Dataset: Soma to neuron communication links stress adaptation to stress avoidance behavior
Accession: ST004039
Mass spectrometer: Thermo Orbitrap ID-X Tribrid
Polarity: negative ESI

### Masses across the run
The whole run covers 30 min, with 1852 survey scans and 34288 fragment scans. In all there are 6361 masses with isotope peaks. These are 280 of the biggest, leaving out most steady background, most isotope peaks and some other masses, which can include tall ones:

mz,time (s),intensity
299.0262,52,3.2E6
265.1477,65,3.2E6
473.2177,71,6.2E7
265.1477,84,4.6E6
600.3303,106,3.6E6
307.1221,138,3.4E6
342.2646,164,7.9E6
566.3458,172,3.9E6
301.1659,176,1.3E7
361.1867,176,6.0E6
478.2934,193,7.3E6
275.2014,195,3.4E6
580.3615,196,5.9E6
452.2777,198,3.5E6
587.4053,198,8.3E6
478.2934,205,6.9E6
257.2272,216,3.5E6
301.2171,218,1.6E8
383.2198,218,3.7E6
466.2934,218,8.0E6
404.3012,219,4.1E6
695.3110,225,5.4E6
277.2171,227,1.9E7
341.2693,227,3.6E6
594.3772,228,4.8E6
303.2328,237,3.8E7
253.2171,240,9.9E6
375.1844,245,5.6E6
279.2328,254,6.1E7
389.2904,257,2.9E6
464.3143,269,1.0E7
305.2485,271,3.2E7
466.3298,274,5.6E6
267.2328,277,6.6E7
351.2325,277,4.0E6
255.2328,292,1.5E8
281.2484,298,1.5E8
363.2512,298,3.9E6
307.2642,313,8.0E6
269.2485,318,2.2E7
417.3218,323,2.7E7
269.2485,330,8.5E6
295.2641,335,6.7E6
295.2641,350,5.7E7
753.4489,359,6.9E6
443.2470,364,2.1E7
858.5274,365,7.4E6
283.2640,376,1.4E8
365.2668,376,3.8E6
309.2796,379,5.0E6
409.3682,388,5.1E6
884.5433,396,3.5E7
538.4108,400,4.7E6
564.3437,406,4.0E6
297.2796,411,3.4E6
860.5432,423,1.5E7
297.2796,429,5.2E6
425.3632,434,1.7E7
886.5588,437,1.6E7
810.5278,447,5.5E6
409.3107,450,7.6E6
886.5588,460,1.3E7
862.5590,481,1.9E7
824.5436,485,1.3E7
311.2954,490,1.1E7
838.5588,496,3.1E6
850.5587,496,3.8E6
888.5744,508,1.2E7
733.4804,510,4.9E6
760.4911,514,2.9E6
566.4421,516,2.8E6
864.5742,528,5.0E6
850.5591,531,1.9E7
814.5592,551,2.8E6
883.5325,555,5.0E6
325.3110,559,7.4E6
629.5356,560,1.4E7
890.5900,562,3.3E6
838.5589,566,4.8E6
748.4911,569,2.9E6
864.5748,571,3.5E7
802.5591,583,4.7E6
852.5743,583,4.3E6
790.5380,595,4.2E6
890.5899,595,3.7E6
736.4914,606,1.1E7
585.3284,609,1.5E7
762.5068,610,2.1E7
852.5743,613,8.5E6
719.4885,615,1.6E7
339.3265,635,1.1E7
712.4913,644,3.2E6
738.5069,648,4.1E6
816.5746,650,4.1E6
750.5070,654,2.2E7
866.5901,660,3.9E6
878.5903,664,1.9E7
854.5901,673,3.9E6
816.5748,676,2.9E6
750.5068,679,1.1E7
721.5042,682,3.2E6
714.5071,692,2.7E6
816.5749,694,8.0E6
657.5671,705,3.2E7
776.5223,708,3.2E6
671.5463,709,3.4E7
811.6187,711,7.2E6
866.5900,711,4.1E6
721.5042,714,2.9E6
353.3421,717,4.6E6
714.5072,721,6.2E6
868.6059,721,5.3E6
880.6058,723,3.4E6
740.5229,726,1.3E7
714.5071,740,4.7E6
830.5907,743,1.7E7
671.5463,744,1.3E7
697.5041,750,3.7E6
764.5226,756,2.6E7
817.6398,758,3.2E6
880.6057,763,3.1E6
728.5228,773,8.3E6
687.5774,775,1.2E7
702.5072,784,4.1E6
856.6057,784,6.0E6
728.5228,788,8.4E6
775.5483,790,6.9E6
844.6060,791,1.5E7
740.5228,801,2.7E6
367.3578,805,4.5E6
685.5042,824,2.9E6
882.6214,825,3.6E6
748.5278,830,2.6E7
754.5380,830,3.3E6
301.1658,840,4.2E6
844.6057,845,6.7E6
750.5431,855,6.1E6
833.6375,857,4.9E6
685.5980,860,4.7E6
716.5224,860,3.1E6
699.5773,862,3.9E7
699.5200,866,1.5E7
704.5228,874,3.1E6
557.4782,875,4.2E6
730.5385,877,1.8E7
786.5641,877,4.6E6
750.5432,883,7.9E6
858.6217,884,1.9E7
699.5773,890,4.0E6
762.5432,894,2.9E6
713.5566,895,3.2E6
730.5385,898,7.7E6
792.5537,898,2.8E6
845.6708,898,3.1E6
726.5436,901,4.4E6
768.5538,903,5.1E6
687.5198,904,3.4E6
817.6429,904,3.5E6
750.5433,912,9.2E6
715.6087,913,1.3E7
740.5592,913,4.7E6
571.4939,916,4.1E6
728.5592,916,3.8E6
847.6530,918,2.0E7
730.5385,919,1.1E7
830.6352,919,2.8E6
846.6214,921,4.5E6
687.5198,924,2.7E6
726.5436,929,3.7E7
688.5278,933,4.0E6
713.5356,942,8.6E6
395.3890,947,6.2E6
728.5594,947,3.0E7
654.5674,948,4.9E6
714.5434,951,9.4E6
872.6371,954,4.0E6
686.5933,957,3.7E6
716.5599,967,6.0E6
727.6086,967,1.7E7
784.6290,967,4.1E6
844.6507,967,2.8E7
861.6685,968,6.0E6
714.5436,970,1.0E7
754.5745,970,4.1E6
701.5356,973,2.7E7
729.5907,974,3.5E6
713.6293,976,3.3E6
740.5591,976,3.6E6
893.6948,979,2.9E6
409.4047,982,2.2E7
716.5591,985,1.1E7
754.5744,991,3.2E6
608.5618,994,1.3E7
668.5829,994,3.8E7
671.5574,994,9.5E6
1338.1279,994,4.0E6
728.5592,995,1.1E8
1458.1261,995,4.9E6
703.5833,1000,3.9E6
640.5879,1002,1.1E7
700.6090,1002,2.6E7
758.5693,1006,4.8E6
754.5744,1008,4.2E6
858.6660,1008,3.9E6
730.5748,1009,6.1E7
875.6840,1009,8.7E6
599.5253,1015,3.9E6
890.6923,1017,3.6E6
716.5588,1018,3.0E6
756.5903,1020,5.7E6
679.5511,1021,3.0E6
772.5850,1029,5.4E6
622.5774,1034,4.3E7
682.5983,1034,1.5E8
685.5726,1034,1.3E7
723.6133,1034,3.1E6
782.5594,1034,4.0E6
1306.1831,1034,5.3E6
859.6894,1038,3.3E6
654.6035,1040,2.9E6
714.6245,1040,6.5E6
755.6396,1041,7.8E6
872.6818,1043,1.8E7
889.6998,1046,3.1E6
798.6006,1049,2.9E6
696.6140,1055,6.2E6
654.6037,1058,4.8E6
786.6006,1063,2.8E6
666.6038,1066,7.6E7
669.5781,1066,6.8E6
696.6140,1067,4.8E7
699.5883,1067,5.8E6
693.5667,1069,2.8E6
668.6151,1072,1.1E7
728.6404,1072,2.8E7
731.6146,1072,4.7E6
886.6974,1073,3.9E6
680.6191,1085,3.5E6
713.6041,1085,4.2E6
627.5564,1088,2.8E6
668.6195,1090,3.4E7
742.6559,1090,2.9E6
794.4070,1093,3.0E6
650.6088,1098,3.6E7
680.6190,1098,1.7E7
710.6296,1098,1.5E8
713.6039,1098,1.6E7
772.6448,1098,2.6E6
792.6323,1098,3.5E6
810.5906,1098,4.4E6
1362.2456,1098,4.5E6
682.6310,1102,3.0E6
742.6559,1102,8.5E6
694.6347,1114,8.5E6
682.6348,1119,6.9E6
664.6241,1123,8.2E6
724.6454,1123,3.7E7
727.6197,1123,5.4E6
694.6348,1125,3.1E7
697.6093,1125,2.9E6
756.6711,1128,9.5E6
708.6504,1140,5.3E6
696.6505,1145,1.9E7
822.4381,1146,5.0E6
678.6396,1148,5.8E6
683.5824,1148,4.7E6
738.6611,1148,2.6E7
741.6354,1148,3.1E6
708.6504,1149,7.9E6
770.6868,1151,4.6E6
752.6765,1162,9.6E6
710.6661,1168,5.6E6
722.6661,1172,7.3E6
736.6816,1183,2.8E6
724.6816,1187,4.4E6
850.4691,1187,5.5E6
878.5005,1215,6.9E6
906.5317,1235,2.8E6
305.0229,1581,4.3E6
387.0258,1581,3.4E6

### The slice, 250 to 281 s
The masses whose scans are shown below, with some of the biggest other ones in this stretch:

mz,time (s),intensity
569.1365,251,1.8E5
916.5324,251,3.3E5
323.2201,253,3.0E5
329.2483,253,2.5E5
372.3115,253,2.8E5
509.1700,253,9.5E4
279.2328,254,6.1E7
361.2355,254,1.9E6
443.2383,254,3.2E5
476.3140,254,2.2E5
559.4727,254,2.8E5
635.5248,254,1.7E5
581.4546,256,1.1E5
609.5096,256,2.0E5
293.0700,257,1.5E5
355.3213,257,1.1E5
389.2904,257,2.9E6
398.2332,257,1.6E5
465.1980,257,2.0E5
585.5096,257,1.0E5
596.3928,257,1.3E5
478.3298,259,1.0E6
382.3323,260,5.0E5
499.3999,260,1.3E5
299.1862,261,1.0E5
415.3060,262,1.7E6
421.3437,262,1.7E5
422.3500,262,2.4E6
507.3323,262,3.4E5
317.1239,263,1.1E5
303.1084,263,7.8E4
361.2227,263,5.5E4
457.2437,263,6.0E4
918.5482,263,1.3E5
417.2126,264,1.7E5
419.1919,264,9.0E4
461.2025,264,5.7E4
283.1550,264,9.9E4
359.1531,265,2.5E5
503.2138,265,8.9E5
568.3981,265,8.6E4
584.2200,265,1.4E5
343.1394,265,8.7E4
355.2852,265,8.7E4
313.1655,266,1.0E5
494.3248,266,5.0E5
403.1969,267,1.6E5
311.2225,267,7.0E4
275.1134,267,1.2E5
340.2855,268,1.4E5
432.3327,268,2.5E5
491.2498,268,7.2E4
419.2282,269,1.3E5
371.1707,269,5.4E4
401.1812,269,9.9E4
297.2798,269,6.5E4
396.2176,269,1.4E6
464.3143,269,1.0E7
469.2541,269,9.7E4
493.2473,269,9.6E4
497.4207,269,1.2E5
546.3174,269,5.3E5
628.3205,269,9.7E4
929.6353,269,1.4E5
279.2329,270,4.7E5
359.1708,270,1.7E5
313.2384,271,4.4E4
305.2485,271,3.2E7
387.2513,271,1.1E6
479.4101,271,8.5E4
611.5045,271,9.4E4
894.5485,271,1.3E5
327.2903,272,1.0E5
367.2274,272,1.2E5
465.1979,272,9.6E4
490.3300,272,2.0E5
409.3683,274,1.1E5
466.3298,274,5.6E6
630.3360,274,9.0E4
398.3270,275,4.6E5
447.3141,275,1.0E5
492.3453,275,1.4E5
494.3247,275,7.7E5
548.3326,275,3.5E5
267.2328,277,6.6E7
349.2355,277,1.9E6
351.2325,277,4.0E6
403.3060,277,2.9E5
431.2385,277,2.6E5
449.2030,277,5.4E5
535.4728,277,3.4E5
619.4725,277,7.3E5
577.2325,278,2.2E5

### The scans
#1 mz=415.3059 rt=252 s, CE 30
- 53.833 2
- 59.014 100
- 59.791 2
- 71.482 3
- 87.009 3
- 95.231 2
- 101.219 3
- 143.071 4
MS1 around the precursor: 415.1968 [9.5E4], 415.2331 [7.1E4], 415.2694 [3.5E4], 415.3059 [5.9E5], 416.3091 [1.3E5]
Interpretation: Composition C23H43O6-; not identified further. Confidence 0.97.
Peaks: 59.014 = C2H3O2-

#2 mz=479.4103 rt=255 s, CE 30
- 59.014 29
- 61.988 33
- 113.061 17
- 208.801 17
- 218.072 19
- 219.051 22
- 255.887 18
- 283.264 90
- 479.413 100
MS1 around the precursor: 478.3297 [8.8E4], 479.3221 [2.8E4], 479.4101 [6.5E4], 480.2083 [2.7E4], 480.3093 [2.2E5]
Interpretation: Not annotated.

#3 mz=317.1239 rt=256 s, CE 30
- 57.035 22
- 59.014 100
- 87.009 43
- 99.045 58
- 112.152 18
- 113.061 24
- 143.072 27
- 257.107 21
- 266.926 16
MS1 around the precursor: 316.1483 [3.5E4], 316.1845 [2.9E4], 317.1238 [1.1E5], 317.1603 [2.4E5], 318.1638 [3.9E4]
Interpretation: Best ion formula, uncertain: C14H21O8-. Confidence 0.57. The spectrum may be mixed.
Peaks: 57.035 = C3H5O-; 59.014 = C2H3O2-; 87.009 = C3H3O3-; 99.045 = C5H7O2-; 113.061 = C6H9O2-; 143.072 = C7H11O3-

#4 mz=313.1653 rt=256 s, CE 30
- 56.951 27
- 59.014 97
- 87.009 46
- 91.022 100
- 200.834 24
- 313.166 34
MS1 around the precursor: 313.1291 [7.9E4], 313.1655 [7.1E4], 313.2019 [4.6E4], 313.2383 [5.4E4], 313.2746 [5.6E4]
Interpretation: Best ion formula, uncertain: C16H25O6-. This scan alone may not settle the call. The spectrum may be mixed.

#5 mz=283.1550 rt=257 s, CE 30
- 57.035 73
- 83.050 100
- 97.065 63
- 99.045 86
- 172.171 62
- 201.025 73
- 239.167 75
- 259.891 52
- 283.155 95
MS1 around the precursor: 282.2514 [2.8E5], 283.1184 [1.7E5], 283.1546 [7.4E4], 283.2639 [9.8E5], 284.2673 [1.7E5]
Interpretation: Composition C15H23O5-; not identified further. This scan alone may not settle the call. Confidence 0.98. The spectrum may be mixed.
Peaks: 57.035 = C3H5O-; 83.050 = C5H7O-; 97.065 = C6H9O-; 99.045 = C5H7O2-; 283.155 = C15H23O5- (precursor)

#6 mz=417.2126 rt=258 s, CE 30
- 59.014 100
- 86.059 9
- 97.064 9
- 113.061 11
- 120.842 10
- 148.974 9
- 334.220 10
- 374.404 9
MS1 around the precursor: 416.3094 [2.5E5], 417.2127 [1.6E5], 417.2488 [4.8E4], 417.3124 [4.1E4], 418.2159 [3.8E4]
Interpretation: Composition C20H33O9-; not identified further. Confidence 0.97.
Peaks: 59.014 = C2H3O2-; 113.061 = C6H9O2-

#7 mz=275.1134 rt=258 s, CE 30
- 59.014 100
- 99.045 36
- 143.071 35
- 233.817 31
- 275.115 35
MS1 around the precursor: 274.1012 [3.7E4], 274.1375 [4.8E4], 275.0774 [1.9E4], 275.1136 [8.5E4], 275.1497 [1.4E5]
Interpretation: Composition C12H19O7-; not identified further. This scan alone may not settle the call. Confidence 0.97. The spectrum may be mixed.
Peaks: 59.014 = C2H3O2-; 99.045 = C5H7O2-; 143.071 = C7H11O3-; 275.115 = C12H19O7- (precursor)

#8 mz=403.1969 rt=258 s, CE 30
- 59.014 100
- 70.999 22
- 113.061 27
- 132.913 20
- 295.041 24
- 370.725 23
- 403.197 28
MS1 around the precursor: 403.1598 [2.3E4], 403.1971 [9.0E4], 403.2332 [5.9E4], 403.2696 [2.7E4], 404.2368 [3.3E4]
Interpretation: Composition C19H31O9-; not identified further. This scan alone may not settle the call. Confidence 0.97. The spectrum may be mixed.
Peaks: 59.014 = C2H3O2-; 113.061 = C6H9O2-; 403.197 = C19H31O9- (precursor)

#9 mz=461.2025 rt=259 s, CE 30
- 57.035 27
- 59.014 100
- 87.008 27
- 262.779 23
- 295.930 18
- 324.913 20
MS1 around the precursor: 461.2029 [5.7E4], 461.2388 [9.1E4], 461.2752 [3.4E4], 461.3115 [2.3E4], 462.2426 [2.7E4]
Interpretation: Composition C21H33O11-; not identified further. This scan alone may not settle the call. Confidence 0.97. The spectrum may be mixed.
Peaks: 57.035 = C3H5O-; 59.014 = C2H3O2-; 87.008 = C3H3O3-

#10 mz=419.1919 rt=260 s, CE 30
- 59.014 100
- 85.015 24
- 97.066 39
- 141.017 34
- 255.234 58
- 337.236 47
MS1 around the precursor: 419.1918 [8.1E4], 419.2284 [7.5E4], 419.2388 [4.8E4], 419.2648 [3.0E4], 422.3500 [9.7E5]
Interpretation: Composition C19H31O10-; not identified further. This scan alone may not settle the call. The spectrum may be mixed.

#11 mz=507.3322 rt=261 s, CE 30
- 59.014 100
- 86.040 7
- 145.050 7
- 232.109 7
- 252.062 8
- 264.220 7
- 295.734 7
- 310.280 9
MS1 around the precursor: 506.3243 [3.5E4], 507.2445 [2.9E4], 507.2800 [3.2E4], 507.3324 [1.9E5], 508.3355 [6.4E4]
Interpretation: Best ion formula, uncertain: C29H47O7-. Confidence 0.59.
Peaks: 59.014 = C2H3O2-; 145.050 = C6H9O4-

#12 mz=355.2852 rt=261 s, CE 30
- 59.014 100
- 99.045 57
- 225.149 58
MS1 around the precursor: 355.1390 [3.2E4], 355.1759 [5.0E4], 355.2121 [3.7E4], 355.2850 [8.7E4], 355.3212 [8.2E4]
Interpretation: Best ion formula, uncertain: C21H39O4-. Confidence 0.89. The spectrum may be mixed.
Peaks: 59.014 = C2H3O2-; 99.045 = C5H7O2-; 225.149 = C13H21O3-

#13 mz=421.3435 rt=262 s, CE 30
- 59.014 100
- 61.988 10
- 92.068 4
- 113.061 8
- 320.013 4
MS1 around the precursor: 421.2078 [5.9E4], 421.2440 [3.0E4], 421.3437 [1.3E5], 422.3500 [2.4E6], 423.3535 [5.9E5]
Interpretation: Not annotated. The spectrum may be mixed.

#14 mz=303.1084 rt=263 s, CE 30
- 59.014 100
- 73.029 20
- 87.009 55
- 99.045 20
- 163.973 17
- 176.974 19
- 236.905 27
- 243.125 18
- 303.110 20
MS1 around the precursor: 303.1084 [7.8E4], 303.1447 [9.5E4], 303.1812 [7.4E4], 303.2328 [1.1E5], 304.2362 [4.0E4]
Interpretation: Best ion formula, uncertain: C13H19O8-. Confidence 0.66. The spectrum may be mixed.
Peaks: 59.014 = C2H3O2-; 73.029 = C3H5O2-; 87.009 = C3H3O3-; 99.045 = C5H7O2-; 303.110 = C13H19O8- (precursor)

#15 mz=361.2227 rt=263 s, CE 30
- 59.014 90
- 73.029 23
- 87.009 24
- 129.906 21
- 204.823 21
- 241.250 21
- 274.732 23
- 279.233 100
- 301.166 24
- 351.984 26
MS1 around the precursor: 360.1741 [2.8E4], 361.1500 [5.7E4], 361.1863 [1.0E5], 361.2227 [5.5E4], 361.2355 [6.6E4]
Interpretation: Best ion formula, uncertain: C18H33O7-. The spectrum may be mixed.

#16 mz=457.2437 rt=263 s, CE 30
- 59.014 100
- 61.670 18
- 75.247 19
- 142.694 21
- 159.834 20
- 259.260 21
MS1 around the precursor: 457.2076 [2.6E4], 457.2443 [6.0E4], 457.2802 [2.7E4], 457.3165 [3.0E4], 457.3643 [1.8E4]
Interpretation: Best ion formula, uncertain: C23H37O9-. This scan alone may not settle the call. Confidence 0.86. The spectrum may be mixed.
Peaks: 59.014 = C2H3O2-

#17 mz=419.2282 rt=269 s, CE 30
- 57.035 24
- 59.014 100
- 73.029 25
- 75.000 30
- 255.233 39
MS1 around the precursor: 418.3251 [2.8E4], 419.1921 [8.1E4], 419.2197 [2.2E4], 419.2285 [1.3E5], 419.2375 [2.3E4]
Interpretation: Best ion formula, uncertain: C20H35O9-. Confidence 0.64. The spectrum may be mixed.
Peaks: 57.035 = C3H5O-; 59.014 = C2H3O2-; 73.029 = C3H5O2-; 255.233 = C16H31O2-

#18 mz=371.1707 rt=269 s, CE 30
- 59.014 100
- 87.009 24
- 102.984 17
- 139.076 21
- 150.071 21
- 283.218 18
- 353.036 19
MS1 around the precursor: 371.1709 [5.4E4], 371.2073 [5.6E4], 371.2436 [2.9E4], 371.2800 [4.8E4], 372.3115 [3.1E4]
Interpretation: Best ion formula, uncertain: C18H27O8-. Confidence 0.64. The spectrum may be mixed.
Peaks: 59.014 = C2H3O2-; 87.009 = C3H3O3-; 139.076 = C8H11O2-

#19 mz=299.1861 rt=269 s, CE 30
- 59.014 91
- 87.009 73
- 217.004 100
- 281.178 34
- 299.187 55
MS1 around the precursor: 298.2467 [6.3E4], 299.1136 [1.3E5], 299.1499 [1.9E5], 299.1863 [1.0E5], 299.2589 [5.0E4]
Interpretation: Best ion formula, uncertain: C16H27O5-. Confidence 0.62. The spectrum may be mixed.
Peaks: 59.014 = C2H3O2-; 87.009 = C3H3O3-; 299.187 = C16H27O5- (precursor)

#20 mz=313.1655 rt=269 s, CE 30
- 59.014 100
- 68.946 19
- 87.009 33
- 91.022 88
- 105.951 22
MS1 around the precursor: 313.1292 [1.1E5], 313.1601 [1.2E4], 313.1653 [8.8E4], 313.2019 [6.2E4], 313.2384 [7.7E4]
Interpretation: Best ion formula, uncertain: C16H25O6-. This scan alone may not settle the call. Confidence 0.76. The spectrum may be mixed.
Peaks: 59.014 = C2H3O2-; 87.009 = C3H3O3-

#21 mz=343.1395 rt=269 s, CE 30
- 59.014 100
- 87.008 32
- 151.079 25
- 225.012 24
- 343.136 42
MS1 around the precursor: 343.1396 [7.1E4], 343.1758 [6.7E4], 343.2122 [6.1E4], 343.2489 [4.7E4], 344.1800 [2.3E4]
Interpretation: Best ion formula, uncertain: C16H23O8-. Confidence 0.71. The spectrum may be mixed.
Peaks: 59.014 = C2H3O2-; 87.008 = C3H3O3-; 343.136 = C16H23O8- (precursor)

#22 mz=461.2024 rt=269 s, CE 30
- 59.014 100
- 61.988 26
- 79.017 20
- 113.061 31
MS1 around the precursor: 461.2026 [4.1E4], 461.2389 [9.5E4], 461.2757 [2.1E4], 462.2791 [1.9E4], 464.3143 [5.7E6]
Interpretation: Best ion formula, uncertain: C21H33O11-. This scan alone may not settle the call. Confidence 0.90. The spectrum may be mixed.
Peaks: 59.014 = C2H3O2-; 113.061 = C6H9O2-

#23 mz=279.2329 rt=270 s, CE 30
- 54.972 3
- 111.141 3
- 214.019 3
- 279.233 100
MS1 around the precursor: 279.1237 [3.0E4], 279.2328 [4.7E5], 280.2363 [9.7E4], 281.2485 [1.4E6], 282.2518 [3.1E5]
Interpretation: Composition C18H31O2-; not identified further. This scan alone may not settle the call.

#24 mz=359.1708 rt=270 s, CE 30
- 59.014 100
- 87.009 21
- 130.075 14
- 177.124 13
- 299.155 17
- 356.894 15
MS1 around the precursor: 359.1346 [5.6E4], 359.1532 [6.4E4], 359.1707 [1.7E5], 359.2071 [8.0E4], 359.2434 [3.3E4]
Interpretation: Composition C17H27O8-; not identified further. This scan alone may not settle the call. Confidence 0.97. The spectrum may be mixed.
Peaks: 59.014 = C2H3O2-; 87.009 = C3H3O3-

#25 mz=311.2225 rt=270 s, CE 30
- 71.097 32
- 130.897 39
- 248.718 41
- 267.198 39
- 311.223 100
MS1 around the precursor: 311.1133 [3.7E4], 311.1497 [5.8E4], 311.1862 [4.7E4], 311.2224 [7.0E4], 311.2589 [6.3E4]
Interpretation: Best ion formula, uncertain: C18H31O4-. The spectrum may be mixed.

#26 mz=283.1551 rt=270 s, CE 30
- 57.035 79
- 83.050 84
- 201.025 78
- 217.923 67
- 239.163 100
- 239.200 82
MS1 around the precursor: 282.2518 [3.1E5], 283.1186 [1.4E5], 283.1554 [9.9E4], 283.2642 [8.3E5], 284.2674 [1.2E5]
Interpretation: Composition C15H23O5-; not identified further. This scan alone may not settle the call. The spectrum may be mixed.

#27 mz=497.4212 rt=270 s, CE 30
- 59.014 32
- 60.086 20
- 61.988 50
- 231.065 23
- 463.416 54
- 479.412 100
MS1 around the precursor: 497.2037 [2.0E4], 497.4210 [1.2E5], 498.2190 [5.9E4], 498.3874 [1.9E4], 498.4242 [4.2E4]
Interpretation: Composition C30H57O5-; not identified further.

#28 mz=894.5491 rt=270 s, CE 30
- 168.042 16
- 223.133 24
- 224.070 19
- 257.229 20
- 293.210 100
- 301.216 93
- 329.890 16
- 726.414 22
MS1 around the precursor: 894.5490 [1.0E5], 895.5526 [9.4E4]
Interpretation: Composition C48H81NO12P-; not identified further.

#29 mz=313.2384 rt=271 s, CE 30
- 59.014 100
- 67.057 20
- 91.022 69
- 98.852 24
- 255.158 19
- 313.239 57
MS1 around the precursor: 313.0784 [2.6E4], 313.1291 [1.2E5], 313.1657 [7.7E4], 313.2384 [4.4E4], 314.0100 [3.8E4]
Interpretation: Best ion formula, uncertain: C18H33O4-. This scan alone may not settle the call. The spectrum may be mixed.

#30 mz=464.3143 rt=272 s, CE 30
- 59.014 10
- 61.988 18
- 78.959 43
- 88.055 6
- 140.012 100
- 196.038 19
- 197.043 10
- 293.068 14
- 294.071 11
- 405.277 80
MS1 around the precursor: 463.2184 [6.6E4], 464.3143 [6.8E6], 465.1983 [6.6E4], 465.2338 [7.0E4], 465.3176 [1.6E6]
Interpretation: Best ion formula, uncertain: C23H47NO6P-. Confidence 0.88. Likely class: Glycerophospholipids.
Peaks: 59.014 = C2H3O2-; 78.959 = O3P-; 140.012 = C2H7NO4P-; 196.038 = C5H11NO5P-; 405.277 = C21H42O5P- loss of C2H5NO

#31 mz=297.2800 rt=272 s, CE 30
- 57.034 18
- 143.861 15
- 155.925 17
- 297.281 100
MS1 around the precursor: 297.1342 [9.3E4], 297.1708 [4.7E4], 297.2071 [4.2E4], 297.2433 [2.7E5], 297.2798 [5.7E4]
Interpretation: Best ion formula, uncertain: C19H37O2-. This scan alone may not settle the call. The spectrum may be mixed.

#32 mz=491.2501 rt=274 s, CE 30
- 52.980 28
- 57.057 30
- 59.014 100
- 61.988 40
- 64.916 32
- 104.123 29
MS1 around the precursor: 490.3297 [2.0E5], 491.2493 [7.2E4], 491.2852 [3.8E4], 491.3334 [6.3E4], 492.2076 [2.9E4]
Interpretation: Best ion formula, uncertain: C23H39O11-. Another ion of the same compound would help confirm this. The spectrum may be mixed.

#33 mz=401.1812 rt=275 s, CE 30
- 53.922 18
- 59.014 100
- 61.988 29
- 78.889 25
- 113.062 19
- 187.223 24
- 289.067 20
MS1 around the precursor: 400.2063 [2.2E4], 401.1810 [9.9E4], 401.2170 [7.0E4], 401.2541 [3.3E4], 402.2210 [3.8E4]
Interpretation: Composition C19H29O9-; not identified further. This scan alone may not settle the call. The spectrum may be mixed.

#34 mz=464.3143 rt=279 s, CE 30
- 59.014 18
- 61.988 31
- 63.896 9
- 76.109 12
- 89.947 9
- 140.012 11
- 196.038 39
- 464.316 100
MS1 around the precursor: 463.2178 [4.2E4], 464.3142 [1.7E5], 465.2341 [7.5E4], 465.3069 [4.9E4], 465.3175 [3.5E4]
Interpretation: Best ion formula, uncertain: C23H47NO6P-. This scan alone may not settle the call. Confidence 0.73.
Peaks: 59.014 = C2H3O2-; 140.012 = C2H7NO4P-; 196.038 = C5H11NO5P-; 464.316 = C23H47NO6P- (precursor)

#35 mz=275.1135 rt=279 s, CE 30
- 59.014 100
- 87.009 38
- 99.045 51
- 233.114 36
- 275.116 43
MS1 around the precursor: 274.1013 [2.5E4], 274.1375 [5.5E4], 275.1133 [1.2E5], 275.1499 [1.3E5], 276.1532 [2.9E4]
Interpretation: Composition C12H19O7-; not identified further. Confidence 0.94.
Peaks: 59.014 = C2H3O2-; 87.009 = C3H3O3-; 99.045 = C5H7O2-; 275.116 = C12H19O7- (precursor)

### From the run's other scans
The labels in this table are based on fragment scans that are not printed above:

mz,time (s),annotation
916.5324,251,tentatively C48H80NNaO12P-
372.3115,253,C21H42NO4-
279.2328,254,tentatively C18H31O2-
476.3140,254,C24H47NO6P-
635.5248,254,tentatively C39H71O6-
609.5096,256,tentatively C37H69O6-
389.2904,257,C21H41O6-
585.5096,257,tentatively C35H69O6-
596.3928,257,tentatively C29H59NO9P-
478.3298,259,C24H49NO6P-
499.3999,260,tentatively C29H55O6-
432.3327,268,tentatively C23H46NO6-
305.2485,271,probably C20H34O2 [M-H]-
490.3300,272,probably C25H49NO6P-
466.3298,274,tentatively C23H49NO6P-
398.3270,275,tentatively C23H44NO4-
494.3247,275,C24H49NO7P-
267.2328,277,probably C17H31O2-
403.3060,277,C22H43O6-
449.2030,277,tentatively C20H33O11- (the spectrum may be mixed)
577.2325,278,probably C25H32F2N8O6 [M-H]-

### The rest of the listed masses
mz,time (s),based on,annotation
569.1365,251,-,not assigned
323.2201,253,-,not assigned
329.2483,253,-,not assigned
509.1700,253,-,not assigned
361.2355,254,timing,probably [M-H+CH3COONa]- of the molecule that gives 279.2328 (tentatively C18H32O2)
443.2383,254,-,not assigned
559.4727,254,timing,probably [2M-H]- of the molecule that gives 279.2328 (tentatively C18H32O2)
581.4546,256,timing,probably [2M+Na-2H]- of the molecule that gives 279.2328 (tentatively C18H32O2)
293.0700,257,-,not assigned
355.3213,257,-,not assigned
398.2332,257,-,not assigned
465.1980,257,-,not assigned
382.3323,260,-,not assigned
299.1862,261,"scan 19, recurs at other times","tentatively C16H27O5- (the spectrum may be mixed) (perhaps background, or a peak's tail)"
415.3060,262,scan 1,C23H43O6-
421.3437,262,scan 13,not assigned
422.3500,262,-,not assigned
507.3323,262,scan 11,tentatively C29H47O7-
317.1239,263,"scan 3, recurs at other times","tentatively C14H21O8- (the spectrum may be mixed) (perhaps background, or a peak's tail)"
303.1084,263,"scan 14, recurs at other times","tentatively C13H19O8- (the spectrum may be mixed) (perhaps background, or a peak's tail)"
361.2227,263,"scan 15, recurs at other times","tentatively C18H33O7- (the spectrum may be mixed) (perhaps background, or a peak's tail)"
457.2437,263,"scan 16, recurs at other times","tentatively C23H37O9- (the spectrum may be mixed) (perhaps background, or a peak's tail)"
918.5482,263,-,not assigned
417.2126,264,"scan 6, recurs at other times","C20H33O9- (perhaps background, or a peak's tail)"
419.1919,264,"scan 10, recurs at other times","probably C19H31O10- (the spectrum may be mixed) (perhaps background, or a peak's tail)"
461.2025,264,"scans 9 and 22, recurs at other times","probably C21H33O11- (the spectrum may be mixed) (perhaps background, or a peak's tail)"
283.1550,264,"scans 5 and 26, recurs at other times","probably C15H23O5- (the spectrum may be mixed) (perhaps background, or a peak's tail)"
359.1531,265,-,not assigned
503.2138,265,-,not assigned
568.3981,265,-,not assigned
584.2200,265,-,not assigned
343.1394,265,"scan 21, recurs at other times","tentatively C16H23O8- (the spectrum may be mixed) (perhaps background, or a peak's tail)"
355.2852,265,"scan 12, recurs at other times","tentatively C21H39O4- (the spectrum may be mixed) (perhaps background, or a peak's tail)"
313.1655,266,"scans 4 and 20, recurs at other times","tentatively C16H25O6- (the spectrum may be mixed) (perhaps background, or a peak's tail)"
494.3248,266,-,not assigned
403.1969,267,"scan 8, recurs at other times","probably C19H31O9- (the spectrum may be mixed) (perhaps background, or a peak's tail)"
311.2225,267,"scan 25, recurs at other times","tentatively C18H31O4- (the spectrum may be mixed) (perhaps background, or a peak's tail)"
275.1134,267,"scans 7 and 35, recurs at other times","probably C12H19O7- (the spectrum may be mixed) (perhaps background, or a peak's tail)"
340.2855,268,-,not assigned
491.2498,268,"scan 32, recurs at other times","tentatively C23H39O11- (the spectrum may be mixed) (perhaps background, or a peak's tail)"
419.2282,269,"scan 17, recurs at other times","tentatively C20H35O9- (the spectrum may be mixed) (perhaps background, or a peak's tail)"
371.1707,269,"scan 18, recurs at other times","tentatively C18H27O8- (the spectrum may be mixed) (perhaps background, or a peak's tail)"
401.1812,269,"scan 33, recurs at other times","probably C19H29O9- (the spectrum may be mixed) (perhaps background, or a peak's tail)"
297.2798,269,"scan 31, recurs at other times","tentatively C19H37O2- (the spectrum may be mixed) (perhaps background, or a peak's tail)"
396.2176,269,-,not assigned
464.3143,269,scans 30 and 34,"tentatively C23H47NO6P-, which with 546.3174 and 929.6353 fits [M-H]- of C23H48NO6P"
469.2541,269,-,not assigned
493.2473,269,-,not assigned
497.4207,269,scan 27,probably C30H57O5-
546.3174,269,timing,probably [M-H+CH3COONa]- of the molecule that gives 464.3143 (tentatively C23H48NO6P)
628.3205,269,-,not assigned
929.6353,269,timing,probably [2M-H]- of the molecule that gives 464.3143 (tentatively C23H48NO6P)
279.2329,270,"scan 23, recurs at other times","probably C18H31O2- (perhaps background, or a peak's tail)"
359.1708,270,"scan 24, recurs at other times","probably C17H27O8- (the spectrum may be mixed) (perhaps background, or a peak's tail)"
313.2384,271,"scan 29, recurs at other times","tentatively C18H33O4- (the spectrum may be mixed) (perhaps background, or a peak's tail)"
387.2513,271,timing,probably [M-H+CH3COONa]- of the molecule that gives 305.2485 (C20H34O2)
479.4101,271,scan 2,not assigned
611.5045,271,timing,probably [2M-H]- of the molecule that gives 305.2485 (C20H34O2)
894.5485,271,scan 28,probably C48H81NO12P-
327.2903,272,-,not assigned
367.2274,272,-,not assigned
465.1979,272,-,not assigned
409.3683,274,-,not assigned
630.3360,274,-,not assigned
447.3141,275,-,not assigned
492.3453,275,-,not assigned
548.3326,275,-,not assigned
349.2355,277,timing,probably [M-H+CH3COONa]- of the molecule that gives 267.2328 (C17H32O2)
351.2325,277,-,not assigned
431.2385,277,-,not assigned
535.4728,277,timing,probably [2M-H]- of the molecule that gives 267.2328 (C17H32O2)
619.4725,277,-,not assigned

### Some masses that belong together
- At 254 s, 4 masses probably come from one molecule, C18H32O2: 279.2328 [M-H]-, 361.2355 [M-H+CH3COONa]-, 559.4727 [2M-H]- and 581.4546 [2M+Na-2H]-.
- At 269 s, 3 masses probably come from one molecule, C23H48NO6P: 464.3143 [M-H]-, 546.3174 [M-H+CH3COONa]- and 929.6353 [2M-H]-.
- At 271 s, 3 masses probably come from one molecule, C20H34O2: 305.2485 [M-H]-, 387.2513 [M-H+CH3COONa]- and 611.5045 [2M-H]-.
- At 277 s, 3 masses probably come from one molecule, C17H32O2: 267.2328 [M-H]-, 349.2355 [M-H+CH3COONa]- and 535.4728 [2M-H]-.